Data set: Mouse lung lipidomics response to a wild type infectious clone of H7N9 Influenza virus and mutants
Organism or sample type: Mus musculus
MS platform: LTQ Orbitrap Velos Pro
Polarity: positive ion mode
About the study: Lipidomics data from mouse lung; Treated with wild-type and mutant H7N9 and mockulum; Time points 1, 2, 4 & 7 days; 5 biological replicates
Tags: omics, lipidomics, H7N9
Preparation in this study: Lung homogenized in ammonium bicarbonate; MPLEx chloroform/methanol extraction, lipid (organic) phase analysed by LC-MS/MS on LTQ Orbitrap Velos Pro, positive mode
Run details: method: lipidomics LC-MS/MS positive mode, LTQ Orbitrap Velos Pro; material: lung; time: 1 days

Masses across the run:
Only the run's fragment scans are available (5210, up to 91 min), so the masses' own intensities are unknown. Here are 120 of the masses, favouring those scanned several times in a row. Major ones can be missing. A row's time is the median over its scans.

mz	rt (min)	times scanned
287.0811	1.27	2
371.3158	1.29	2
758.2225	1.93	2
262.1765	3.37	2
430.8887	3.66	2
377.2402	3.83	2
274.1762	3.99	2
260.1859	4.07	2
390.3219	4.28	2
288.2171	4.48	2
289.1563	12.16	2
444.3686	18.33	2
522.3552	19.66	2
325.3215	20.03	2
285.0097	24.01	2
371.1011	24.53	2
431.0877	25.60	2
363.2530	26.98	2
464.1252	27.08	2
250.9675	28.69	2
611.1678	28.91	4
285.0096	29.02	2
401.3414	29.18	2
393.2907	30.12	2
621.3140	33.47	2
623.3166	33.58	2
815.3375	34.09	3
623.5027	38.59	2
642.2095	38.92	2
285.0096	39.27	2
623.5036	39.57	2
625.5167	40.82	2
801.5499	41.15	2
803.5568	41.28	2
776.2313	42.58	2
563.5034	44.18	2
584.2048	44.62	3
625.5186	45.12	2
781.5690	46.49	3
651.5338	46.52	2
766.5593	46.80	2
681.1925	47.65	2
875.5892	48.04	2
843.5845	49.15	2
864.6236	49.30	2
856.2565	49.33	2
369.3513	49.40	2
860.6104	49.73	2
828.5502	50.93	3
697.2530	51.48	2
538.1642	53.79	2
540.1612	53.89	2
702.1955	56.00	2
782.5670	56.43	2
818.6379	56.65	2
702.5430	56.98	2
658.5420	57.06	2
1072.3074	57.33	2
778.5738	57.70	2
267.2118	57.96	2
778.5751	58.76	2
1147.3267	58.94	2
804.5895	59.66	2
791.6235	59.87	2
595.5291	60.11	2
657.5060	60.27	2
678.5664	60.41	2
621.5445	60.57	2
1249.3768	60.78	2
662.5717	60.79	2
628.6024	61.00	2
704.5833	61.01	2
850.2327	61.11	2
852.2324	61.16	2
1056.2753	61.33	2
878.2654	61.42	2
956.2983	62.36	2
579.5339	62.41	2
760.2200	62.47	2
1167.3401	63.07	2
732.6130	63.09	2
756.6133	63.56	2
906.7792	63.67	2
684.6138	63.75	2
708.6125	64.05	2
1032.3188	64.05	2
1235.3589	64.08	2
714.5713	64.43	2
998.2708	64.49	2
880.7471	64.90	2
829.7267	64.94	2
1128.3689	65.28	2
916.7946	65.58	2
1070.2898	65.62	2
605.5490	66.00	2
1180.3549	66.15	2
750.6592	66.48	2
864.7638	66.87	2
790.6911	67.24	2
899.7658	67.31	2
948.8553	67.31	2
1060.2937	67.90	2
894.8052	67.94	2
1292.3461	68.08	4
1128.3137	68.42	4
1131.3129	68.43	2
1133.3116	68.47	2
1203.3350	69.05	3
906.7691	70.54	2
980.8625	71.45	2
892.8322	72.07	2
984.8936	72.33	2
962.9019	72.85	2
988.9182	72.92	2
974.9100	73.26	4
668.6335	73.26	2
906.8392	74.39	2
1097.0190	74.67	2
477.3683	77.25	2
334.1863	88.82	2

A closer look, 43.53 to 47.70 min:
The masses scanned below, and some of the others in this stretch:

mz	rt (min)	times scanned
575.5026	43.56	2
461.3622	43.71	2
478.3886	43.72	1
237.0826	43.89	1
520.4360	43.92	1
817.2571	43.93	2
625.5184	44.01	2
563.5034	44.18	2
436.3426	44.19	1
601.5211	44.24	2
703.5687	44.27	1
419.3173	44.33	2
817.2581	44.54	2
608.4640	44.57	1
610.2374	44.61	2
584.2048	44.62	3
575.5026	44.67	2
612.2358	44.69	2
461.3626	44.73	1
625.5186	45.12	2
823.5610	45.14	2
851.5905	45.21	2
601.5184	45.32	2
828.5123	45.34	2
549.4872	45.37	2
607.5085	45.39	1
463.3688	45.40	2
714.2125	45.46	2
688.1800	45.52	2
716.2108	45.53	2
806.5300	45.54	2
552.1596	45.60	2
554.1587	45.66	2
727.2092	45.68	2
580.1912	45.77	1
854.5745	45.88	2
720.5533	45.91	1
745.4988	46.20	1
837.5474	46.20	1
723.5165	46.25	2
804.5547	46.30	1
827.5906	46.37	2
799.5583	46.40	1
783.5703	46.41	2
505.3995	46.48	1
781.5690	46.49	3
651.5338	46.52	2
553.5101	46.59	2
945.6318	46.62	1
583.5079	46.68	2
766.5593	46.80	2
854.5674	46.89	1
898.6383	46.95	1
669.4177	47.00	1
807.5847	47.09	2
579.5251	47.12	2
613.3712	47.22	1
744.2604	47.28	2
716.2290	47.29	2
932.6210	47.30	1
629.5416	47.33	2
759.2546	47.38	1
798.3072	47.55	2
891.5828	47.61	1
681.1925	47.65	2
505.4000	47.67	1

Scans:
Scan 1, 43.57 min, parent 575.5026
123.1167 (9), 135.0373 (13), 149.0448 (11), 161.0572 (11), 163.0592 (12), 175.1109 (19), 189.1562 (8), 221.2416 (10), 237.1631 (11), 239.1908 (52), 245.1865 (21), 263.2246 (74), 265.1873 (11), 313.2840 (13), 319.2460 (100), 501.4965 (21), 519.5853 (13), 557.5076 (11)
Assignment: Composition C37H67O4+; not identified further. A better scan would help confirm this.

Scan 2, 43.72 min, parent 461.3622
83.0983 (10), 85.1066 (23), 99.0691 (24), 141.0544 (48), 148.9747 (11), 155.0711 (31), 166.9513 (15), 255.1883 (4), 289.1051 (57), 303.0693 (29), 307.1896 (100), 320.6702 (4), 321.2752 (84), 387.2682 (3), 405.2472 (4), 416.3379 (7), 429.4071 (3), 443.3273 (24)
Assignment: Assigned product ions: 307.1896 C18H27O4+, 155.0711 C8H11O3+, 141.0544 C7H9O3+. Ion formula probably C29H49O4+. Much of the strong signal is not assigned to this ion.

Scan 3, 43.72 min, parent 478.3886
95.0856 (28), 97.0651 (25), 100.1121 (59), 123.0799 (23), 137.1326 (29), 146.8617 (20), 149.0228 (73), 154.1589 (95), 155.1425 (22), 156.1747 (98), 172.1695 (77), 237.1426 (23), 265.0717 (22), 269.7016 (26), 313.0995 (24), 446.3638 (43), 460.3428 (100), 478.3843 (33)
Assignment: Composition C29H52NO4+; not identified further. This ion alone may not settle the call.

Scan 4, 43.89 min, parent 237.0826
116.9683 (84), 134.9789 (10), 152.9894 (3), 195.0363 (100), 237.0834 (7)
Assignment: Reads as inorganic or metal-containing ion.

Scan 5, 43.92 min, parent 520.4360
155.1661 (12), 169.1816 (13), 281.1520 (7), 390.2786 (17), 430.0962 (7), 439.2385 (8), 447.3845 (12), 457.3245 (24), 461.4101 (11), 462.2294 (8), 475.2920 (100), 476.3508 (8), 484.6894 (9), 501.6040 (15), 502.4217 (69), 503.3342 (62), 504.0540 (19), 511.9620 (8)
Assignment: Ion formula probably C32H58NO4+. Much of the strong signal is not assigned to this ion.

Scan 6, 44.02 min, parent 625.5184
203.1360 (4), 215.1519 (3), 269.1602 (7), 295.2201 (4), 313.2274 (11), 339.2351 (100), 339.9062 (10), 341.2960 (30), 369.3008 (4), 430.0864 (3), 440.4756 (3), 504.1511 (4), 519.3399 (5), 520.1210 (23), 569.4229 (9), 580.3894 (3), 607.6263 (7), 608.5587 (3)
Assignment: Composition C41H69O4+; not identified further. A better scan would help confirm this.

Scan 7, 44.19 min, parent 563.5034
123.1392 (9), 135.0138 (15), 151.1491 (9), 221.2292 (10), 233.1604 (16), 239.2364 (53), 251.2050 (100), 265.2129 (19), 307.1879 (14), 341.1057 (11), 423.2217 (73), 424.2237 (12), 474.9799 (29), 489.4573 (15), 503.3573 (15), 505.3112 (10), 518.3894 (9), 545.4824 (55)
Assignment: Assigned product ions: 239.2364 C16H31O+, 151.1491 C11H19+. Ion formula probably C36H67O4+.

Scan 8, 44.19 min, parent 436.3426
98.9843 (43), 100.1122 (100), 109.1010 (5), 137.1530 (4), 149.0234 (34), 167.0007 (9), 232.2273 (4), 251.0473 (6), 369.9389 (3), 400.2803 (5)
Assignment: Ion formula probably C26H46NO4+. This ion alone may not settle the call.

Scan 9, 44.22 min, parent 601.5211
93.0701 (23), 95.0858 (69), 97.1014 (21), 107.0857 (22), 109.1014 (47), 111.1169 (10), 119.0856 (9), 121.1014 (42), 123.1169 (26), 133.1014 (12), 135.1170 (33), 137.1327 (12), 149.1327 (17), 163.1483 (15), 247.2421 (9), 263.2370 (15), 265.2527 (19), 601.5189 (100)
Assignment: Peaks explained: 121.1014 C9H13+, 109.1014 C8H13+, 95.0858 C7H11+. Ion C39H69O4+, likely [M+H-H2O]+ of C39H70O5; structure open.

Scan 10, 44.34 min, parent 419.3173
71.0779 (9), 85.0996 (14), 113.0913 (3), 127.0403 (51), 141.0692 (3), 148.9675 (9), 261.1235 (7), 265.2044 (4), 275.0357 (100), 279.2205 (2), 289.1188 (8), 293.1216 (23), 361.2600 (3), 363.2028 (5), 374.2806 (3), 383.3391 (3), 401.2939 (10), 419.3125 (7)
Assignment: Composition C26H43O4+; not identified further. A better scan would help confirm this. Much of the strong signal is not assigned to this ion.

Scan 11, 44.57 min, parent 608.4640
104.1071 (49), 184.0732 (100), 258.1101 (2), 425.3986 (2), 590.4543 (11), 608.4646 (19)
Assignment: Fragment formulas: 590.4543 C32H65NO6P+, 184.0732 C5H15NO4P+, 104.1071 C5H14NO+. LPC 24:0, C32H66NO7P, [M+H]+; lysophosphatidylcholine by its class-specific fragments. The spectrum gives chain length, not branching or attachment site.

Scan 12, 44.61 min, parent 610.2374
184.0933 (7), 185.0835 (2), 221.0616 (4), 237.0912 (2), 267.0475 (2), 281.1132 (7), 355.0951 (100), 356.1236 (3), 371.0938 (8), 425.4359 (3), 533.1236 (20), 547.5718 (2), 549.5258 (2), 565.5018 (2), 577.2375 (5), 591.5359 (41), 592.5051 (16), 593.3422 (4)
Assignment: Reads as siloxane background ion. A better scan would help confirm this.

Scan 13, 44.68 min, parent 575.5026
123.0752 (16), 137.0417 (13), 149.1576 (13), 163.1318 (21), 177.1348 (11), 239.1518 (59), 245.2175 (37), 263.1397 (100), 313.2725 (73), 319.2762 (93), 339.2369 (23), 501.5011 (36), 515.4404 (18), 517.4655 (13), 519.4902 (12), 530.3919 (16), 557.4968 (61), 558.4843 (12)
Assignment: Peaks explained: 501.5011 C35H65O+, 313.2725 C19H37O3+. Ion formula probably C37H67O4+.

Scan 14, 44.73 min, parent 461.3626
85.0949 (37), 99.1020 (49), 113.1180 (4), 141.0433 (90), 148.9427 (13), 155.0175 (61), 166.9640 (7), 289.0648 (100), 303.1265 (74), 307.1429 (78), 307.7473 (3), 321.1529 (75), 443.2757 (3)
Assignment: Ion formula probably C29H49O4+. This ion alone may not settle the call. Much of the strong signal is not assigned to this ion.

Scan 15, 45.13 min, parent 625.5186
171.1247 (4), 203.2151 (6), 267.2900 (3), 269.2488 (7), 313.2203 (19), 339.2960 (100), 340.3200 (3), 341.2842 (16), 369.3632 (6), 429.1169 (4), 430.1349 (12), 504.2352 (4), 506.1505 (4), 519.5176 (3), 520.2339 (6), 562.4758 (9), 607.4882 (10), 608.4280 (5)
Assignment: Peaks explained: 341.2842 C24H37O+, 269.2488 C17H33O2+. Ion formula probably C41H69O4+. Much of the strong signal is not assigned to this ion.

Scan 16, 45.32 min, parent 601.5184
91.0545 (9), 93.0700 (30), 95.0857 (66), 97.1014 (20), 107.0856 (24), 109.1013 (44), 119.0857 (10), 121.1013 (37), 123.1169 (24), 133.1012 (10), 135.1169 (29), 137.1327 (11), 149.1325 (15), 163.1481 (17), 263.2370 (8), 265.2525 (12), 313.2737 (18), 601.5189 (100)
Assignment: Ion C39H69O4+, likely [M+H-H2O]+ of C39H70O5; structure open.

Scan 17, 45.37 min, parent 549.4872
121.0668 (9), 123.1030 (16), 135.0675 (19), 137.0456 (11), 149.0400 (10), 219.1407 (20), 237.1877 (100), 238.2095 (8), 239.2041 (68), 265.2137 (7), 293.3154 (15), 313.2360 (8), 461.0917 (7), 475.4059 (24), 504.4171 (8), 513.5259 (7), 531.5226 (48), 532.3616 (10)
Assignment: Composition C35H65O4+; not identified further. A better scan would help confirm this.

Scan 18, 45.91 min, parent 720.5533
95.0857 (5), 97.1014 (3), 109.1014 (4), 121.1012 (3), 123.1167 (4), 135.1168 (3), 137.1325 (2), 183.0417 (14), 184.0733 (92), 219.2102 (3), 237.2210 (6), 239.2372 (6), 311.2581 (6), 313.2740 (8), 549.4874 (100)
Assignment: Fragments: 549.4874 C35H65O4+, 313.2740 C19H37O3+, 311.2581 C19H35O3+, 237.2210 C16H29O+, 184.0733 C5H15NO4P+, 183.0417 C5H12O5P+. Lipid: PC 31:0 (C39H78NO8P, [M+H]+).

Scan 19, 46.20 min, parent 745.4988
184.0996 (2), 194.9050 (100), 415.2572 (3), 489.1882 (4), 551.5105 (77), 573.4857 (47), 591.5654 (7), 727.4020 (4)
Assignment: Ion formula probably C38H75NaO10P+.

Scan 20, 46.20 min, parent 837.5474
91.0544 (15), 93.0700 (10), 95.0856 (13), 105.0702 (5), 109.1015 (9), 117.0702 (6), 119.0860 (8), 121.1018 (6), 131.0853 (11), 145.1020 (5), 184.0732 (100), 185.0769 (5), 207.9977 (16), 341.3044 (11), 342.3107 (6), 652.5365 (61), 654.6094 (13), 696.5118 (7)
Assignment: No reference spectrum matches. No formula scored well. Small ions: 131.0853 C10H11+, 109.1015 C8H13+, 95.0856 C7H11+, 93.0700 C7H9+, 91.0544 C7H7+.

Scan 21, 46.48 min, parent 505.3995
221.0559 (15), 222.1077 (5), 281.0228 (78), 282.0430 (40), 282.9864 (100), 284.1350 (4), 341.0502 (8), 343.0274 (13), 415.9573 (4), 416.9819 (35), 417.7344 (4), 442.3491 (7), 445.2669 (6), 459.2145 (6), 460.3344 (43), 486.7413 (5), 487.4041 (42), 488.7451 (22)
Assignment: Ion formula probably C30H53N2O4+. A better scan would help confirm this. Much of the strong signal is not assigned to this ion.

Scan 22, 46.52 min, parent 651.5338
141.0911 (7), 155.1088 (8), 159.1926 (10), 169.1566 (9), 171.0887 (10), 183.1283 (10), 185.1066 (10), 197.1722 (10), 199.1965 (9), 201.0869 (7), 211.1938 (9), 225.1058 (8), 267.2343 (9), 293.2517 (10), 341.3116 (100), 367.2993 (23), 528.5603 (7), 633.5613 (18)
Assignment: Composition C43H71O4+; not identified further. A better scan would help confirm this. Much of the strong signal is not assigned to this ion.

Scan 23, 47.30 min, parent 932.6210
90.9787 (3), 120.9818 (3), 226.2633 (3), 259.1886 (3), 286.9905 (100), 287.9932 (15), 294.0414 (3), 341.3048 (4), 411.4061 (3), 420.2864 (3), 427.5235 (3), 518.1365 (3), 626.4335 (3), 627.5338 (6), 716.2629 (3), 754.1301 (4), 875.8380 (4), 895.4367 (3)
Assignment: Probably PI 40:4, C49H87O13P, as [M+NH4]+.

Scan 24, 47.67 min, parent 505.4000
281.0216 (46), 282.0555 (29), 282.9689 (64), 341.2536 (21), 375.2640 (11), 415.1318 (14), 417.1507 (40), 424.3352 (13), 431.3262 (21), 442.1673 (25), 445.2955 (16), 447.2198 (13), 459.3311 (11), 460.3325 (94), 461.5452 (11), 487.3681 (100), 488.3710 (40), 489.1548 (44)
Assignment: Ion formula probably C30H53N2O4+.

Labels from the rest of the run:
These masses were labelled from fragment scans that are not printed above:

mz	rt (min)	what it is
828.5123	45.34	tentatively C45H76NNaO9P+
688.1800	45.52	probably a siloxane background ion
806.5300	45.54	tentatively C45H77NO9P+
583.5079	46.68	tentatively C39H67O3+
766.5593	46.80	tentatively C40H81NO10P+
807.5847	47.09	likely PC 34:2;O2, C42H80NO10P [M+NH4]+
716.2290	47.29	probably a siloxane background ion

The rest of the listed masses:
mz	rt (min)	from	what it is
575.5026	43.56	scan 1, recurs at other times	probably C37H67O4+ (perhaps background, or a peak's tail)
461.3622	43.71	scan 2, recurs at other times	tentatively C29H49O4+ (the spectrum may be mixed) (perhaps background, or a peak's tail)
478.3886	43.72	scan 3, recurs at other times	probably C29H52NO4+ (perhaps background, or a peak's tail)
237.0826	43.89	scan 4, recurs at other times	probably an inorganic or metal-containing ion (perhaps background, or a peak's tail)
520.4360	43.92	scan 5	tentatively C32H58NO4+ (the spectrum may be mixed)
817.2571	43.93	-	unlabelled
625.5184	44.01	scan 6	probably C41H69O4+
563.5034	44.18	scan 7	tentatively C36H67O4+
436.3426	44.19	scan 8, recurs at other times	tentatively C26H46NO4+ (perhaps background, or a peak's tail)
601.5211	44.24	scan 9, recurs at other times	probably C39H70O5 [M+H-H2O]+ (perhaps background, or a peak's tail)
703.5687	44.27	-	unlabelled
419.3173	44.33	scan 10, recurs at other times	probably C26H43O4+ (the spectrum may be mixed) (perhaps background, or a peak's tail)
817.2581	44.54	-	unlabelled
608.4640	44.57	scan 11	LPC 24:0, C32H66NO7P [M+H]+
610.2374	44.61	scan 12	probably a siloxane background ion
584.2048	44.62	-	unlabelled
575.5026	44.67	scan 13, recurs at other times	tentatively C37H67O4+ (perhaps background, or a peak's tail)
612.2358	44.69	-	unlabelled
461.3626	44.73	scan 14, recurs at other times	tentatively C29H49O4+ (the spectrum may be mixed) (perhaps background, or a peak's tail)
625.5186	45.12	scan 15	tentatively C41H69O4+ (the spectrum may be mixed)
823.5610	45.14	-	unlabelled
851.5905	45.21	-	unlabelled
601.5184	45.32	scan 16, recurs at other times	probably C39H70O5 [M+H-H2O]+ (perhaps background, or a peak's tail)
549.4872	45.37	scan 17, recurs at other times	probably C35H65O4+ (perhaps background, or a peak's tail)
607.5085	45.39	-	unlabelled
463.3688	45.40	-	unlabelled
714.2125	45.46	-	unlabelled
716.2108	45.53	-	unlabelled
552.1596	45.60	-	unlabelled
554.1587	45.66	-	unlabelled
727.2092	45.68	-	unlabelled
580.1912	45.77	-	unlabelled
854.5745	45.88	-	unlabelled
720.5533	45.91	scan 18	PC 31:0, C39H78NO8P [M+H]+
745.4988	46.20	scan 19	tentatively C38H75NaO10P+
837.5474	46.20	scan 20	unlabelled
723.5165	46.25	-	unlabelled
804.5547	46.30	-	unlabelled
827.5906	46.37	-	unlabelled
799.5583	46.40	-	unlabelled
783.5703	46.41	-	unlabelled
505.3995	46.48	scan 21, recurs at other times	tentatively C30H53N2O4+ (the spectrum may be mixed) (perhaps background, or a peak's tail)
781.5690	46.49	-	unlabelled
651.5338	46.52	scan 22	probably C43H71O4+ (the spectrum may be mixed)
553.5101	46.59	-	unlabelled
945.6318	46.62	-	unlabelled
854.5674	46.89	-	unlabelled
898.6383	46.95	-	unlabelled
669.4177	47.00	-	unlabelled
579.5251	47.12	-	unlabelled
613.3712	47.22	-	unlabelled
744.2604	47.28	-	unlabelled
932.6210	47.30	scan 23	likely PI 40:4, C49H87O13P [M+NH4]+
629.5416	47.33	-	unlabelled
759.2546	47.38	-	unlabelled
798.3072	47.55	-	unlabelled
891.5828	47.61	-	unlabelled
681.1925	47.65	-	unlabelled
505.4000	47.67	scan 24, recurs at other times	tentatively C30H53N2O4+ (perhaps background, or a peak's tail)